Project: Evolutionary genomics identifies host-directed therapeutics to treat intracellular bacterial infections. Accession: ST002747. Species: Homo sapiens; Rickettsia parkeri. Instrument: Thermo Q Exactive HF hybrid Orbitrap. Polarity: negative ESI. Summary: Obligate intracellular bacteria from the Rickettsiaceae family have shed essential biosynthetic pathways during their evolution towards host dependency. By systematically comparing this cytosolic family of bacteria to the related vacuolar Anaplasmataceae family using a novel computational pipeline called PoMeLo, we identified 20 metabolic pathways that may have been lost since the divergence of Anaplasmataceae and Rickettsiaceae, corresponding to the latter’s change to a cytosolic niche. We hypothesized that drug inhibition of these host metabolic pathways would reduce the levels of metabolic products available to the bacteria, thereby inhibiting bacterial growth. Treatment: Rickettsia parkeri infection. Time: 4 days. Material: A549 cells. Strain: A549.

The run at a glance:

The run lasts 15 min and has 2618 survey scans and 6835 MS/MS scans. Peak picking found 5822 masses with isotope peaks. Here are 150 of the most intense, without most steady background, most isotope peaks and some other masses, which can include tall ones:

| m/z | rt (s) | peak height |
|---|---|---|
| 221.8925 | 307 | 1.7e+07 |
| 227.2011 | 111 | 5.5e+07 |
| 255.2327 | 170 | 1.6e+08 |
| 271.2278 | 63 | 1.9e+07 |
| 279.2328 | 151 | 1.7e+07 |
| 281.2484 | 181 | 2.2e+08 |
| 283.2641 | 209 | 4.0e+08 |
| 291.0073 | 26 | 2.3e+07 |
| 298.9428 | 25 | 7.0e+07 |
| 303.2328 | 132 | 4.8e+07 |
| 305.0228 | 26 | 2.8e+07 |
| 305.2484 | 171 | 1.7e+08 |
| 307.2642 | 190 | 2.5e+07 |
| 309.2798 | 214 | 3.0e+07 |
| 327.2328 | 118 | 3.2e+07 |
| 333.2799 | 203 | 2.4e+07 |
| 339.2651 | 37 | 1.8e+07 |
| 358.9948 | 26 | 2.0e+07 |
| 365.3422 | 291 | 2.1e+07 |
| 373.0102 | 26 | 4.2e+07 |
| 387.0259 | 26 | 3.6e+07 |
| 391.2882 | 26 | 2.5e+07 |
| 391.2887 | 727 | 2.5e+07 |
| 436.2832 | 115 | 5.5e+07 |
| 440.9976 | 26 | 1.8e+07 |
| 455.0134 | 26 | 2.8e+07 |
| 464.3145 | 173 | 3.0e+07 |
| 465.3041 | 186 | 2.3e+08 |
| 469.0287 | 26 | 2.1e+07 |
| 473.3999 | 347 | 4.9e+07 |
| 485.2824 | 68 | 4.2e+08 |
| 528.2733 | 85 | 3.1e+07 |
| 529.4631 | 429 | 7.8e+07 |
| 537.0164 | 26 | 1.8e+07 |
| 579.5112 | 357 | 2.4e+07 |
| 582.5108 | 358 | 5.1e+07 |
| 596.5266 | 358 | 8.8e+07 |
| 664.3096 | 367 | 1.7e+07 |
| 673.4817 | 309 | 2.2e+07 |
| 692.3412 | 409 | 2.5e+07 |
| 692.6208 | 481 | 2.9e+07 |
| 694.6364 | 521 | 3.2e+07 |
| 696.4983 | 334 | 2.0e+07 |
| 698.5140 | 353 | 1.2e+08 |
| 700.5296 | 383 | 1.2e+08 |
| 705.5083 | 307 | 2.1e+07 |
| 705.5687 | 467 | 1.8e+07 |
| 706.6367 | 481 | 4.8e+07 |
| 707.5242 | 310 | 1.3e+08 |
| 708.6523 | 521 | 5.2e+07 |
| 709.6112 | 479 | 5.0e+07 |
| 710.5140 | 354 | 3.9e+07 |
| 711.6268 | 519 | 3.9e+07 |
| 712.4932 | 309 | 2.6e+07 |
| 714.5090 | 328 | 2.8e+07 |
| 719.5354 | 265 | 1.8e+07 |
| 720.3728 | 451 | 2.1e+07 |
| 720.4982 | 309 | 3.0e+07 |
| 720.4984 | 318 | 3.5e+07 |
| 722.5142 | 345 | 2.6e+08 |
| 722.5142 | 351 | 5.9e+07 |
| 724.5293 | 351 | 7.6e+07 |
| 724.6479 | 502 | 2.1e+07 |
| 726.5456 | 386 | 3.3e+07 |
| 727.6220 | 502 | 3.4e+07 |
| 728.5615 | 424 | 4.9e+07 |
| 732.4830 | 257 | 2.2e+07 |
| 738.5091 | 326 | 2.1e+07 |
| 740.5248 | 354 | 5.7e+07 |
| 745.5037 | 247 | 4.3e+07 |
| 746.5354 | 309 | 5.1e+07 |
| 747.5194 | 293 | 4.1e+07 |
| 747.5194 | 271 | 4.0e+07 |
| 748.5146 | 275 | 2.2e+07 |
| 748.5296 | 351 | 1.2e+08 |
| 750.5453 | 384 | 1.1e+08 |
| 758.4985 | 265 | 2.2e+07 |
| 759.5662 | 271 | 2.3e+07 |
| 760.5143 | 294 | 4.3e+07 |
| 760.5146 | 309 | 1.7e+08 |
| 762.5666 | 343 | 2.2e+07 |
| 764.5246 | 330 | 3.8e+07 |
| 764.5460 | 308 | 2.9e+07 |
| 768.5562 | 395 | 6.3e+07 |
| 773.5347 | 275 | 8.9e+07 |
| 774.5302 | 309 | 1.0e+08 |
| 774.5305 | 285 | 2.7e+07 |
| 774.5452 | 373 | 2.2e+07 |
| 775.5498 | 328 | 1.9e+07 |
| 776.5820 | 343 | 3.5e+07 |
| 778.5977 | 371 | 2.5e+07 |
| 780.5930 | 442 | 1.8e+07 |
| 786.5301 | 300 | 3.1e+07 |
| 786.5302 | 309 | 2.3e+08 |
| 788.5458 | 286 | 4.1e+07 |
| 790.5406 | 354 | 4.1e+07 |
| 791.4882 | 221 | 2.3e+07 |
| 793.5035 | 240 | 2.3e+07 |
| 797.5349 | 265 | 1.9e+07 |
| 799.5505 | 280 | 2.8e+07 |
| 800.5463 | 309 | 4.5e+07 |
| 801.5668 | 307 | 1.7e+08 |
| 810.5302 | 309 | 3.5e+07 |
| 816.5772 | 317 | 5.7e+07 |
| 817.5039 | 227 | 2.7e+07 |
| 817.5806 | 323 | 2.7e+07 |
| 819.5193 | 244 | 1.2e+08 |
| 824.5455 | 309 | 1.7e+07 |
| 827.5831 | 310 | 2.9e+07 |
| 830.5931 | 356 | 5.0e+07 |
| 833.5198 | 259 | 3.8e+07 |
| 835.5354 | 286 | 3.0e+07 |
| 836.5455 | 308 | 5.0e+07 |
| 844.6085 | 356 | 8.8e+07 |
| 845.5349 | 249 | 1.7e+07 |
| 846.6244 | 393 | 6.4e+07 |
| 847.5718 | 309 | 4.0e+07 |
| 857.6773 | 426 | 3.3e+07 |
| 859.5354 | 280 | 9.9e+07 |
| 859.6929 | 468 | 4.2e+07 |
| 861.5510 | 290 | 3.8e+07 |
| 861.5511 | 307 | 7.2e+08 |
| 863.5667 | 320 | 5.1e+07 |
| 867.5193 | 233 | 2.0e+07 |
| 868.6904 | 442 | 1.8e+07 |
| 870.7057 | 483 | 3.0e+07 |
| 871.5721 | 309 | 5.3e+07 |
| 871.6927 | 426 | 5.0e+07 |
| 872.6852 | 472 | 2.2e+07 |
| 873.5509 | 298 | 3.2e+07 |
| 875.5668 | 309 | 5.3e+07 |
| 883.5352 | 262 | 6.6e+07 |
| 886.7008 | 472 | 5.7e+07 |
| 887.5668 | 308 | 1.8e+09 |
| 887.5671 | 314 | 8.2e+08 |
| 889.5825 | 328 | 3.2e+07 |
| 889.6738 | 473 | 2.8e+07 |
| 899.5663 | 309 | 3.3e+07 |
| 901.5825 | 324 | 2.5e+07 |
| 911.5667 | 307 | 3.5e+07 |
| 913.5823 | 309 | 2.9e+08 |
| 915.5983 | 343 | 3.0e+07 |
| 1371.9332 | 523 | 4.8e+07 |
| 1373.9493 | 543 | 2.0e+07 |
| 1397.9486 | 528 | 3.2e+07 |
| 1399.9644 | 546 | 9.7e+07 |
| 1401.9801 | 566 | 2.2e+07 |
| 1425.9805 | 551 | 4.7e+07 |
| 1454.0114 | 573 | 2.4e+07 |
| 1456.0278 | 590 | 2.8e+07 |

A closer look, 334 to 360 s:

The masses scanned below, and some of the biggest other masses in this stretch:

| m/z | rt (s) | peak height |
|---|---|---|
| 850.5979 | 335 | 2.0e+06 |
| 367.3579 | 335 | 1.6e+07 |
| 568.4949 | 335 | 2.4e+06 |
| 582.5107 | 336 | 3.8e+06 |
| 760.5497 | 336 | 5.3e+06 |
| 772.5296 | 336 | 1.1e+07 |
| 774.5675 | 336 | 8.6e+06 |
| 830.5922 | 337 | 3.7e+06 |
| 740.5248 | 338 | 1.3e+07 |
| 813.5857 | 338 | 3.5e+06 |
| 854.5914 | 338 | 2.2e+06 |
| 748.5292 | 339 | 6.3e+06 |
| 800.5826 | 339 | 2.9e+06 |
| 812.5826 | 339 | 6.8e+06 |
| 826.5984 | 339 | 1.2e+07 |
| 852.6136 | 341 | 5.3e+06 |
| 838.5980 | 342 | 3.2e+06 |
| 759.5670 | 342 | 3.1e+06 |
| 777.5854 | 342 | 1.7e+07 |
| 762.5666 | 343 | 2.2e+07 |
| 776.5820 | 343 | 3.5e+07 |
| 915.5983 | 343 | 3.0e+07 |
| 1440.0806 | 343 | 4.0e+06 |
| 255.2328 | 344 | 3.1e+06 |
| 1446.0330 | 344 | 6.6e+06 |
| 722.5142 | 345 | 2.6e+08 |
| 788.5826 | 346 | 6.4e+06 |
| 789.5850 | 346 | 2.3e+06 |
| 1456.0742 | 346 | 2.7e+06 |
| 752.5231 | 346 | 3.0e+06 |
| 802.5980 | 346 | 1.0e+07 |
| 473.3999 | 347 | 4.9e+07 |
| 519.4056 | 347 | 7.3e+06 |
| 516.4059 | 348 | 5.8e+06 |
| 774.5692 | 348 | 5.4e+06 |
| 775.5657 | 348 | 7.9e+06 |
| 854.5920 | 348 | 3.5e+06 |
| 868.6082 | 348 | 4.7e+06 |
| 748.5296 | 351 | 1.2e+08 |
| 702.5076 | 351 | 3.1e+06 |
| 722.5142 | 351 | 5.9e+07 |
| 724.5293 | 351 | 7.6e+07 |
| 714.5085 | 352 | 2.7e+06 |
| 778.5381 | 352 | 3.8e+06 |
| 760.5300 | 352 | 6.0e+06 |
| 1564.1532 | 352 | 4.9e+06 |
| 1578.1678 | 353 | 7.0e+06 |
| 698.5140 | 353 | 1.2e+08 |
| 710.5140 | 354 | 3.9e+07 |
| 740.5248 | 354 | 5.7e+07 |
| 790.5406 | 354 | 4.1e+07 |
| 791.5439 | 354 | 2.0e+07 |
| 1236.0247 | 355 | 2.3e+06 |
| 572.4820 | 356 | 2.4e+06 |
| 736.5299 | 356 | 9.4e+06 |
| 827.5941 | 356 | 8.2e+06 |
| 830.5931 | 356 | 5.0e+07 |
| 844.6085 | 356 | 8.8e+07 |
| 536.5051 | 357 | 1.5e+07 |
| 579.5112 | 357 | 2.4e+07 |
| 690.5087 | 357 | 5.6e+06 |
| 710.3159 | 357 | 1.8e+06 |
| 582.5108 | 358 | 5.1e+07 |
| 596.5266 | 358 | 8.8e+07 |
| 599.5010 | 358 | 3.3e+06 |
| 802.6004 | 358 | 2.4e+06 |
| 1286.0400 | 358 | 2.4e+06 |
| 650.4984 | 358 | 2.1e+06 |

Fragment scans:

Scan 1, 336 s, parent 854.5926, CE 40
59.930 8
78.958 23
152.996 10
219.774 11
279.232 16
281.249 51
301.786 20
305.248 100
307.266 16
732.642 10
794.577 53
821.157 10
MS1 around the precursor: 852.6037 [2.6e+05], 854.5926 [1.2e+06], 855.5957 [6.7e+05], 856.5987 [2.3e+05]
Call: Likely formula C46H84NO8P ([M+HCOO]-, ion C47H85NO10P-). Class: Glycerophospholipids.
Annotated peaks: 152.996 C3H6O5P- | 279.232 C18H31O2- | 281.249 C18H33O2- | 305.248 C20H33O2-

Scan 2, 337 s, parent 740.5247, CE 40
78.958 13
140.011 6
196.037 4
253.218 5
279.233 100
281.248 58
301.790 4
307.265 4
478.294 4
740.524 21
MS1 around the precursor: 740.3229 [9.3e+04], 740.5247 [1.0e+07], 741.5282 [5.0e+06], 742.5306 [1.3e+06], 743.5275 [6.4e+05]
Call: PE 18:1_18:2, C41H76NO8P, [M-H]-; phosphatidylethanolamine by its class-specific fragments.
Annotated peaks: 140.011 C2H7NO4P- | 253.218 C16H29O2- | 279.233 C18H31O2- | 281.248 C18H33O2- | 478.294 C23H45NO7P- | 740.524 C41H75NO8P- (precursor)

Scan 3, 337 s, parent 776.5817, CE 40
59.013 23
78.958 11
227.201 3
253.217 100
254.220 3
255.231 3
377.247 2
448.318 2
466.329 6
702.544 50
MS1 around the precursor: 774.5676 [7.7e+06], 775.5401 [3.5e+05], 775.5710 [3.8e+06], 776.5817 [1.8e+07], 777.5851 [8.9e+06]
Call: Likely formula C40H80NO7P ([M+CH3COO]-, ion C42H83NO9P-). Class: Glycerophospholipids.
Annotated peaks: 253.217 C16H29O2- | 466.329 C23H49NO6P- | 702.544 C39H77NO7P- (C3H6O2 lost)

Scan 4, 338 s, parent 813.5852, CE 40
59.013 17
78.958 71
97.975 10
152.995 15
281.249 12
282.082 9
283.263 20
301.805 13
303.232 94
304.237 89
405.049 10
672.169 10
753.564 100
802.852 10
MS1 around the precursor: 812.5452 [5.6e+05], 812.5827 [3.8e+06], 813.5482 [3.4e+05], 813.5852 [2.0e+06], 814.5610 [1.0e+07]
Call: The ion is C45H83NO9P-. What was isolated is the M+1 isotope of that ion.

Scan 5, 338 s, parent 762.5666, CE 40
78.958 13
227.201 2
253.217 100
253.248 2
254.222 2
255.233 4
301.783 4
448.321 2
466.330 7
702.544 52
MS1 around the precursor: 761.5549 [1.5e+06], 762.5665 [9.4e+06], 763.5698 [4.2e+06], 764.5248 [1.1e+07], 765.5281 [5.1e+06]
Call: Appears at about the same time as scan 3, and together they fit one molecule, C40H80NO7P, as [M+CH3COO]- there and [M+HCOO]- here. Tentatively the lipid PC O-32:1 (C40H80NO7P, [M+HCOO]-).
Annotated peaks: 253.217 C16H29O2- | 466.330 C23H49NO6P- | 702.544 C39H77NO7P- (C2H4O2 lost)

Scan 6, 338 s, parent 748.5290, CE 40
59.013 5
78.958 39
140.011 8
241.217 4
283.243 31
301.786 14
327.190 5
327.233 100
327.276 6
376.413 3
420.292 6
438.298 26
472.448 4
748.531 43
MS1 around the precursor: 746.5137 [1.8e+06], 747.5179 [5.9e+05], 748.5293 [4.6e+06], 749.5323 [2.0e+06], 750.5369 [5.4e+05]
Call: Tentatively the lipid PE O-38:6 (C43H76NO7P, [M-H]-).
Annotated peaks: 140.011 C2H7NO4P- | 241.217 C15H29O2- | 283.243 C21H31- | 327.233 C22H31O2- | 438.298 C21H45NO6P- | 748.531 C43H75NO7P- (precursor)

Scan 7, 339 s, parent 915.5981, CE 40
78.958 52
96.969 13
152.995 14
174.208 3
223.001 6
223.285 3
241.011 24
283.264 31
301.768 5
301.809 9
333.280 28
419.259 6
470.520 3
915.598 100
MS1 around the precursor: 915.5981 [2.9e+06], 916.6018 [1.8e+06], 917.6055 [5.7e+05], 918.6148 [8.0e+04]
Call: The fragments point to phosphatidylinositol: PI 18:0_22:3, C49H89O13P, [M-H]-.
Annotated peaks: 96.969 H2O4P- | 152.995 C3H6O5P- | 223.001 C6H8O7P- | 241.011 C6H10O8P- | 283.264 C18H35O2- | 333.280 C22H37O2- | 419.259 C28H35O3- | 915.598 C49H88O13P- (precursor)

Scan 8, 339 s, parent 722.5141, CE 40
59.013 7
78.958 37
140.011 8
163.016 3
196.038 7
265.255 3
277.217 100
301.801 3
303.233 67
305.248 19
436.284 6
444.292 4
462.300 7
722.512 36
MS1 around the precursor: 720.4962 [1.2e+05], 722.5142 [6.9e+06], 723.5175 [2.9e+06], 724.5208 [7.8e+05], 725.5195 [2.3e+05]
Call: Likely formula C41H74NO7P ([M-H]-, ion C41H73NO7P-). Class: Glycerophospholipids.
Annotated peaks: 140.011 C2H7NO4P- | 196.038 C5H11NO5P- | 277.217 C18H29O2- | 303.233 C20H31O2- | 305.248 C20H33O2- | 436.284 C21H43NO6P- | 722.512 C41H73NO7P- (precursor)

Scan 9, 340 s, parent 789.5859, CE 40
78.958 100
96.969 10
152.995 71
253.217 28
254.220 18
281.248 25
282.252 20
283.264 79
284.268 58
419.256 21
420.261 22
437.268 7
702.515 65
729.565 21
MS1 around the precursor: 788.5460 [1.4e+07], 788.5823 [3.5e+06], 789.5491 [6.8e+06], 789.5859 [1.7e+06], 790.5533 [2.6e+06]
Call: Tentative composition C43H83NO9P-. What was isolated is the M+1 isotope of that ion. The spectrum may be mixed.

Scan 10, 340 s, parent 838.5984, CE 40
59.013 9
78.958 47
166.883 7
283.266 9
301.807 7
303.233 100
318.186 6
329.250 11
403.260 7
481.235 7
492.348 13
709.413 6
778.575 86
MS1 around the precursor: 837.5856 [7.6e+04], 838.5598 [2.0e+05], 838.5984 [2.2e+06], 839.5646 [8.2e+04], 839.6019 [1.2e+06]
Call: Likely the lipid PC O-38:5 (C46H84NO7P, [M+HCOO]-).
Annotated peaks: 303.233 C20H31O2- | 318.186 C22H24NO- | 481.235 C25H38O7P- | 778.575 C45H81NO7P- (C2H4O2 lost)

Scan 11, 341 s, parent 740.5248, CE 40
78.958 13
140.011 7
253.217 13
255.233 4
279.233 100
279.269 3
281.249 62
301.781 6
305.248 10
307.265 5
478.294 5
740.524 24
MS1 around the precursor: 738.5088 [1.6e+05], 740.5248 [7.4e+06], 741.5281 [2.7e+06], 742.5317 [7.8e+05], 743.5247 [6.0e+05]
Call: PE 18:1_18:2, C41H76NO8P, [M-H]-; phosphatidylethanolamine by its class-specific fragments.
Annotated peaks: 140.011 C2H7NO4P- | 253.217 C16H29O2- | 279.233 C18H31O2- | 281.249 C18H33O2- | 305.248 C20H33O2- | 307.265 C20H35O2- | 478.294 C23H45NO7P- | 740.524 C41H75NO8P- (precursor)

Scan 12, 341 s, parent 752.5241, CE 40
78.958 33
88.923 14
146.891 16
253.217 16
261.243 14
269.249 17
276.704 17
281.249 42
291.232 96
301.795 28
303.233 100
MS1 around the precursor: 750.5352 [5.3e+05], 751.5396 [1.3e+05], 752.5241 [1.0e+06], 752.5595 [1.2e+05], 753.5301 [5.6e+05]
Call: Likely formula C42H76NO8P ([M-H]-, ion C42H75NO8P-). Class: Glycerophospholipids.
Annotated peaks: 253.217 C16H29O2- | 261.243 C15H33O3- | 269.249 C17H33O2- | 281.249 C18H33O2- | 291.232 C19H31O2- | 303.233 C20H31O2-

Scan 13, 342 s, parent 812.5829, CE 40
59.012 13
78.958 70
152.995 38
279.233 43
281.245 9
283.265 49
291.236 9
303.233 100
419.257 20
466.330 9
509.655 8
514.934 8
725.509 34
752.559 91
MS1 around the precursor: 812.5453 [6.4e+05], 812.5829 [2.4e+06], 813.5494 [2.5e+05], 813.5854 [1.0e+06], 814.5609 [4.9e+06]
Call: Likely formula C44H82NO7P ([M+HCOO]-, ion C45H83NO9P-). Class: Glycerophospholipids.
Annotated peaks: 152.995 C3H6O5P- | 279.233 C18H31O2- | 283.265 C18H35O2- | 303.233 C20H31O2- | 466.330 C23H49NO6P- | 752.559 C43H79NO7P- (C2H4O2 lost)

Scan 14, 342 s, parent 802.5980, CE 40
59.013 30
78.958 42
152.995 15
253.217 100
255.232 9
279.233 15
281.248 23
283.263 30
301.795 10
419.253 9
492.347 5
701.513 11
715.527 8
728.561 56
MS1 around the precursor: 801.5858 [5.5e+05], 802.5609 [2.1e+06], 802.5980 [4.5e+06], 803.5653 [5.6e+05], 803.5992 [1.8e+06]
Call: Likely the lipid PC O-34:2 (C42H82NO7P, [M+CH3COO]-).
Annotated peaks: 152.995 C3H6O5P- | 253.217 C16H29O2- | 255.232 C16H31O2- | 279.233 C18H31O2- | 281.248 C18H33O2- | 283.263 C18H35O2- | 701.513 C39H74O8P- | 715.527 C40H76O8P- (C4H9NO lost)

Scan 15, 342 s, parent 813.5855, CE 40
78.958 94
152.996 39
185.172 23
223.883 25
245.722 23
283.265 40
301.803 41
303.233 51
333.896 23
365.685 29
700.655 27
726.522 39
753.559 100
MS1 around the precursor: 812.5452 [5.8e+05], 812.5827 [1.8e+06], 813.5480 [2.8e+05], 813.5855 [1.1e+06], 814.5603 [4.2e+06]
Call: The ion is C45H83NO9P-. What was isolated is the M+1 isotope of that ion.

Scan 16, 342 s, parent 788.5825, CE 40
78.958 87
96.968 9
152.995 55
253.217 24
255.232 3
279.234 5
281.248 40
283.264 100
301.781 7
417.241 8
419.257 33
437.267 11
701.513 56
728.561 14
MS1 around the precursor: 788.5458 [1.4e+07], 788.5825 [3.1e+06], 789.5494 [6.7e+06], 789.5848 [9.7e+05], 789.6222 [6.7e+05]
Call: Appears at about the same time as scan 14, and the two masses fit one molecule, C42H82NO7P, as [M+CH3COO]- there and [M+HCOO]- here. So this ion is probably C43H83NO9P-.
Annotated peaks: 152.995 C3H6O5P- | 253.217 C16H29O2- | 279.234 C18H31O2- | 281.248 C18H33O2- | 283.264 C18H35O2- | 417.241 C21H38O6P- | 419.257 C21H40O6P- | 437.267 C21H42O7P- | 701.513 C39H74O8P- (C4H9NO lost) | 728.561 C41H79NO7P- (C2H4O2 lost)

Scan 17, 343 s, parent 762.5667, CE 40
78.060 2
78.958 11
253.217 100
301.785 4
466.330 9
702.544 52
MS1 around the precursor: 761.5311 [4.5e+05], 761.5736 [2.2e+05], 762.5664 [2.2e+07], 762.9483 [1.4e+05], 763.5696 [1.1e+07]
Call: Elutes with scan 3, and the two masses fit one molecule, C40H80NO7P, as [M+CH3COO]- there and [M+HCOO]- here. Tentatively the lipid PC O-32:1 (C40H80NO7P, [M+HCOO]-).
Annotated peaks: 253.217 C16H29O2- | 466.330 C23H49NO6P- | 702.544 C39H77NO7P- (C2H4O2 lost)

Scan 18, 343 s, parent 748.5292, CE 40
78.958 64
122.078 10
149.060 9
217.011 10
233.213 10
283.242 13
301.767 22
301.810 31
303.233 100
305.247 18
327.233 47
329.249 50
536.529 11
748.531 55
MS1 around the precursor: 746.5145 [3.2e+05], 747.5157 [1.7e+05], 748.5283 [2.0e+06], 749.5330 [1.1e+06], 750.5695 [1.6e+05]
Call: Likely formula C43H76NO7P ([M-H]-, ion C43H75NO7P-). Class: Glycerophospholipids.
Annotated peaks: 149.060 C9H9O2- | 283.242 C21H31- | 303.233 C20H31O2- | 305.247 C20H33O2- | 327.233 C22H31O2- | 748.531 C43H75NO7P- (precursor)

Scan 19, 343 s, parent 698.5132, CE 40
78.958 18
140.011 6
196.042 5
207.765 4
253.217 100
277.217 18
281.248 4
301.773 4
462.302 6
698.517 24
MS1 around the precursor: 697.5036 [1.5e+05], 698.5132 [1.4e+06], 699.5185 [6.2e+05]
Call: [M-H]- of PE O-34:3, C39H74NO7P.
Annotated peaks: 78.958 O3P- | 140.011 C2H7NO4P- | 253.217 C16H29O2- | 277.217 C18H29O2- | 281.248 C18H33O2- | 698.517 C39H73NO7P- (precursor)

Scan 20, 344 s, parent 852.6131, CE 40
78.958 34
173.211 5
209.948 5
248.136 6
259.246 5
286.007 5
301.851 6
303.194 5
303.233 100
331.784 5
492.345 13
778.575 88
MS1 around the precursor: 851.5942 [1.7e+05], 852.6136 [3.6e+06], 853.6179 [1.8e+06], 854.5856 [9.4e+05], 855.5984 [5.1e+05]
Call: Elutes with scan 10, and together they fit one molecule, C46H84NO7P, as [M+HCOO]- there and [M+CH3COO]- here. The ion is then C48H87NO9P-.
Annotated peaks: 303.233 C20H31O2- | 492.345 C25H51NO6P- | 778.575 C45H81NO7P- (C3H6O2 lost)

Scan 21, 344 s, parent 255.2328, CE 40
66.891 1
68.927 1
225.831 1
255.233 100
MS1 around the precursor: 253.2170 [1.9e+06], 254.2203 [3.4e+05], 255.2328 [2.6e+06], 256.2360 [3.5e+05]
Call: Tentative composition C16H31O2-. A better scan would help confirm this.

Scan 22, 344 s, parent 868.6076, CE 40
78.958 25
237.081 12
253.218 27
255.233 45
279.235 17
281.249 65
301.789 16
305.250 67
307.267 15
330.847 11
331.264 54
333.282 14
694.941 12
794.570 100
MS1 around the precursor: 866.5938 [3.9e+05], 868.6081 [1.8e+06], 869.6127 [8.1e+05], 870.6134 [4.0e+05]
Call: [M+CH3COO]- of PC 38:4, C46H84NO8P (rule-based lipid annotation).
Annotated peaks: 253.218 C16H29O2- | 255.233 C16H31O2- | 281.249 C18H33O2- | 331.264 C22H35O2- | 794.570 C45H81NO8P- (C3H6O2 lost)

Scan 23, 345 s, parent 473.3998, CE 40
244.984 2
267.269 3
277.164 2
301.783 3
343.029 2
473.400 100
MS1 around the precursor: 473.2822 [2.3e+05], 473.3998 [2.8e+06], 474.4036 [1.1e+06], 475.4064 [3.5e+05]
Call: The ion is C31H53O3-. A better scan would help confirm this.

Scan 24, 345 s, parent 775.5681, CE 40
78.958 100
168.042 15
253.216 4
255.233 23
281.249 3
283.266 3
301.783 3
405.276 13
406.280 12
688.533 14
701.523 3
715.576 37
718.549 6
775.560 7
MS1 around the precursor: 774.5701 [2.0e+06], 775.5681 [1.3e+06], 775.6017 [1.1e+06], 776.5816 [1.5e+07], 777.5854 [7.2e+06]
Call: Tentative composition C42H81NO9P-. What was isolated is the M+1 isotope of that ion.

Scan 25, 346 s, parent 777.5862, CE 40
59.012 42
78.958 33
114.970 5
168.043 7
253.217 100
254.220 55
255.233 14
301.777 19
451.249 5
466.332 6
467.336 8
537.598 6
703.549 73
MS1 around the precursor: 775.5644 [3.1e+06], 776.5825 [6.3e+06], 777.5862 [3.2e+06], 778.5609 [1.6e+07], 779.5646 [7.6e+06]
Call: The ion is C42H83NO9P-. What was isolated is the M+1 isotope of that ion.

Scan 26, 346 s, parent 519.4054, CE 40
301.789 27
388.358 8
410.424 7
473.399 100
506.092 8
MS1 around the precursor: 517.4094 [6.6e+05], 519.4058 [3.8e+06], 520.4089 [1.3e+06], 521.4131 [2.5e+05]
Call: The ion is C32H55O5-. A better scan would help confirm this.
Annotated peaks: 473.399 C31H53O3- (CH2O2 lost)

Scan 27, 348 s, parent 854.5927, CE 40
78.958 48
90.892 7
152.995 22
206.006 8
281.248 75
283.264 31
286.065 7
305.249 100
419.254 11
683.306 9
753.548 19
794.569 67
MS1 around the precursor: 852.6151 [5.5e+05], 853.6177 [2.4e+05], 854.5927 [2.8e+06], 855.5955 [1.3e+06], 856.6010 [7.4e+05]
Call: Appears at about the same time as scan 22, and the two masses fit one molecule, C46H84NO8P, as [M+CH3COO]- there and [M+HCOO]- here. phosphatidylcholine; PC 18:1_20:3; C46H84NO8P; [M+HCOO]-.
Annotated peaks: 152.995 C3H6O5P- | 281.248 C18H33O2- | 283.264 C18H35O2- | 305.249 C20H33O2- | 794.569 C45H81NO8P- (C2H4O2 lost)

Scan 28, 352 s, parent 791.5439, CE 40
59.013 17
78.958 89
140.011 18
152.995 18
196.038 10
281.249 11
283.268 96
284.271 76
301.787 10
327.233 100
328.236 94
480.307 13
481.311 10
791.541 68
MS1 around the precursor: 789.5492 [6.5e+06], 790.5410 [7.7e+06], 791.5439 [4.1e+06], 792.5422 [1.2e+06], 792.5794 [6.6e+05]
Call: The ion is C45H77NO8P-. What was isolated is the M+1 isotope of that ion.

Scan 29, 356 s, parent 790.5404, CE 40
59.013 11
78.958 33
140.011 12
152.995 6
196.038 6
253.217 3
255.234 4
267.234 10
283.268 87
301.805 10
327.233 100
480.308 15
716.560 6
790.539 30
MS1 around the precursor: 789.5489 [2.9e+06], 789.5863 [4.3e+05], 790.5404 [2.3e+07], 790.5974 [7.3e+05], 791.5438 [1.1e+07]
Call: Likely formula C45H78NO8P ([M-H]-, ion C45H77NO8P-).

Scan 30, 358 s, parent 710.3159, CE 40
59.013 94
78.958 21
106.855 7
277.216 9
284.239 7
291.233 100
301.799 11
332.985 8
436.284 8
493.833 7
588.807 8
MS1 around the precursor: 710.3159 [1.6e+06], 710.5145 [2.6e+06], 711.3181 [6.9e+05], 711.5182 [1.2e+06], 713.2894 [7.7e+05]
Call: Candidate ion formulas, none certain: C33H48N3O14-, score 0.08. The spectrum may be mixed.

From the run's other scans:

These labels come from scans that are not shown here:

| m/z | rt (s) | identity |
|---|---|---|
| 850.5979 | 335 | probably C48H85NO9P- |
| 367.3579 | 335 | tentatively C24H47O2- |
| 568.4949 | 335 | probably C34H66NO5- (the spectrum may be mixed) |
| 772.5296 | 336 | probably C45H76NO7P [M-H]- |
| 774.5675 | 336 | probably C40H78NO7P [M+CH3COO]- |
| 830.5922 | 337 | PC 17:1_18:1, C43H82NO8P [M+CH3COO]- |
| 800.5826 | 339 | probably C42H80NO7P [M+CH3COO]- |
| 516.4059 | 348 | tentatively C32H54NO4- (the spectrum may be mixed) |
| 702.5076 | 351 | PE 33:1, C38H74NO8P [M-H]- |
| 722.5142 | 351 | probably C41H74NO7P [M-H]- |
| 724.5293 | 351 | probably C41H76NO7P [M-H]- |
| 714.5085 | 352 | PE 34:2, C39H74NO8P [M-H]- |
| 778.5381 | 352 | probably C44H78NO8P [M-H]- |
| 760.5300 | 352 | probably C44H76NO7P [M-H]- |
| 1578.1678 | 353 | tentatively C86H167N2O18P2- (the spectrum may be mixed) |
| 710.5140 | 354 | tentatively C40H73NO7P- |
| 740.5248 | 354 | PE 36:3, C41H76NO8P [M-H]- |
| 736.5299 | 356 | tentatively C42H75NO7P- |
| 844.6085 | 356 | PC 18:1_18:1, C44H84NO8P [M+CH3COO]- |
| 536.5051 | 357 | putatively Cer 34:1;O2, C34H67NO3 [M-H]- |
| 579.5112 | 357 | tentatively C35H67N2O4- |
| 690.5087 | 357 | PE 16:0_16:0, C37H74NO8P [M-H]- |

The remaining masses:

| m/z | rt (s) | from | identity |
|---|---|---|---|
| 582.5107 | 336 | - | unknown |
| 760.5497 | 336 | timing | probably [M+HCOO]- of the molecule that gives 774.5675 (C40H78NO7P) |
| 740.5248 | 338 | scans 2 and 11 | PE 18:1_18:2, C41H76NO8P [M-H]- |
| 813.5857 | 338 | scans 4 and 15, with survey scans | probably an isotope peak of 812.5826 |
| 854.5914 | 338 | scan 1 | probably C46H84NO8P [M+HCOO]- |
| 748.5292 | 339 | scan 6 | tentatively PE O-38:6, C43H76NO7P [M-H]- |
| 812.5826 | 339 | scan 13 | probably C44H82NO7P [M+HCOO]- |
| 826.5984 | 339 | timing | probably [M+CH3COO]- of the molecule that gives 812.5826 (C44H82NO7P) |
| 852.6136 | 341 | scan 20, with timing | probably [M+CH3COO]- of the molecule that gives 838.5980 (likely PC O-38:5) |
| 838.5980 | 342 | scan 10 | likely PC O-38:5, C46H84NO7P [M+HCOO]- |
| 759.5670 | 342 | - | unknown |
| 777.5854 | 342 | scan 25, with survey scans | probably an isotope peak of 776.5820 |
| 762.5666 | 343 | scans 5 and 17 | tentatively PC O-32:1, C40H80NO7P [M+HCOO]- |
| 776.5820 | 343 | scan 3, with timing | probably [M+CH3COO]- of the molecule that gives 762.5666 (tentatively PC O-32:1) |
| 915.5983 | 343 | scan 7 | PI 18:0_22:3, C49H89O13P [M-H]- |
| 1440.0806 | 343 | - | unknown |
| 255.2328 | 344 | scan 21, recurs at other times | tentatively C16H31O2- (perhaps background, or a peak's tail) |
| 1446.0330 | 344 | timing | probably [2M-H]- of the molecule that gives 722.5142 (C41H74NO7P) |
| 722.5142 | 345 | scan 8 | probably C41H74NO7P [M-H]- |
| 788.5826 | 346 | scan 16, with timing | probably [M+HCOO]- of the molecule that gives 802.5980 (likely PC O-34:2) |
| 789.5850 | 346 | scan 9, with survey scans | probably an isotope peak of 788.5826 |
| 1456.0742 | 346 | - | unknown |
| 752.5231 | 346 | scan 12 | probably C42H76NO8P [M-H]- |
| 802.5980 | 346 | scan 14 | likely PC O-34:2, C42H82NO7P [M+CH3COO]- |
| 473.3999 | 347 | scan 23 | probably C31H53O3- |
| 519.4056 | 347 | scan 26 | probably C32H55O5- |
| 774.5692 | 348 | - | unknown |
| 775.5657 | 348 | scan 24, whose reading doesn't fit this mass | unknown |
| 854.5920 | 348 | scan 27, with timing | probably [M+HCOO]- of the molecule that gives 868.6082 (PC 38:4) |
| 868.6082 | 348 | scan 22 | PC 38:4, C46H84NO8P [M+CH3COO]- |
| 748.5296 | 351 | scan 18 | probably C43H76NO7P [M-H]- |
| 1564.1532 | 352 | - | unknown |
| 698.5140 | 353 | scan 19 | PE O-34:3, C39H74NO7P [M-H]- |
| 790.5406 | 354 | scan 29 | probably C45H78NO8P [M-H]- |
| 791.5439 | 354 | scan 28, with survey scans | probably an isotope peak of 790.5406 |
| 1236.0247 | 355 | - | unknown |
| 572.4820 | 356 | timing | probably [M+Cl]- of the molecule that gives 536.5051 (putatively Cer 34:1;O2) |
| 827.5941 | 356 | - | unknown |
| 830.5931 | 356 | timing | probably [M+HCOO]- of the molecule that gives 844.6085 (PC 18:1_18:1) |
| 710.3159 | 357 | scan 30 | unknown |
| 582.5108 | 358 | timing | probably [M+HCOO]- of the molecule that gives 536.5051 (putatively Cer 34:1;O2) |
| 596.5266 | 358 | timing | probably [M+CH3COO]- of the molecule that gives 536.5051 (putatively Cer 34:1;O2) |
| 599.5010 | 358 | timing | probably [M+NO3]- of the molecule that gives 536.5051 (putatively Cer 34:1;O2) |
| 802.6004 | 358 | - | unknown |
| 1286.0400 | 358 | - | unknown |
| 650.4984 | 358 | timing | probably [M+CF3COO]- of the molecule that gives 536.5051 (putatively Cer 34:1;O2) |

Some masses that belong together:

- At 336 s, 2 masses probably come from one molecule, C40H78NO7P: 774.5675 [M+CH3COO]- and 760.5497 [M+HCOO]-.
- At 339 s, 2 masses probably come from one molecule, C44H82NO7P: 812.5826 [M+HCOO]- and 826.5984 [M+CH3COO]-.
- At 342 s, 2 masses probably come from one molecule, likely PC O-38:5 (C46H84NO7P): 838.5980 [M+HCOO]- and 852.6136 [M+CH3COO]-.
- At 343 s, 2 masses probably come from one molecule, tentatively PC O-32:1 (C40H80NO7P): 762.5666 [M+HCOO]- and 776.5820 [M+CH3COO]-.
- At 345 s, 2 masses probably come from one molecule, C41H74NO7P: 722.5142 [M-H]- and 1446.0330 [2M-H]-.
- At 346 s, 2 masses probably come from one molecule, likely PC O-34:2 (C42H82NO7P): 802.5980 [M+CH3COO]- and 788.5826 [M+HCOO]-.
- At 348 s, 2 masses probably come from one molecule, PC 38:4 (C46H84NO8P): 868.6082 [M+CH3COO]- and 854.5920 [M+HCOO]-.
- At 356 s, 2 masses probably come from one molecule, PC 18:1_18:1 (C44H84NO8P): 844.6085 [M+CH3COO]- and 830.5931 [M+HCOO]-.
- At 357 s, 6 masses probably come from one molecule, putatively Cer 34:1;O2 (C34H67NO3): 536.5051 [M-H]-, 582.5108 [M+HCOO]-, 596.5266 [M+CH3COO]-, 572.4820 [M+Cl]-, 599.5010 [M+NO3]- and 650.4984 [M+CF3COO]-.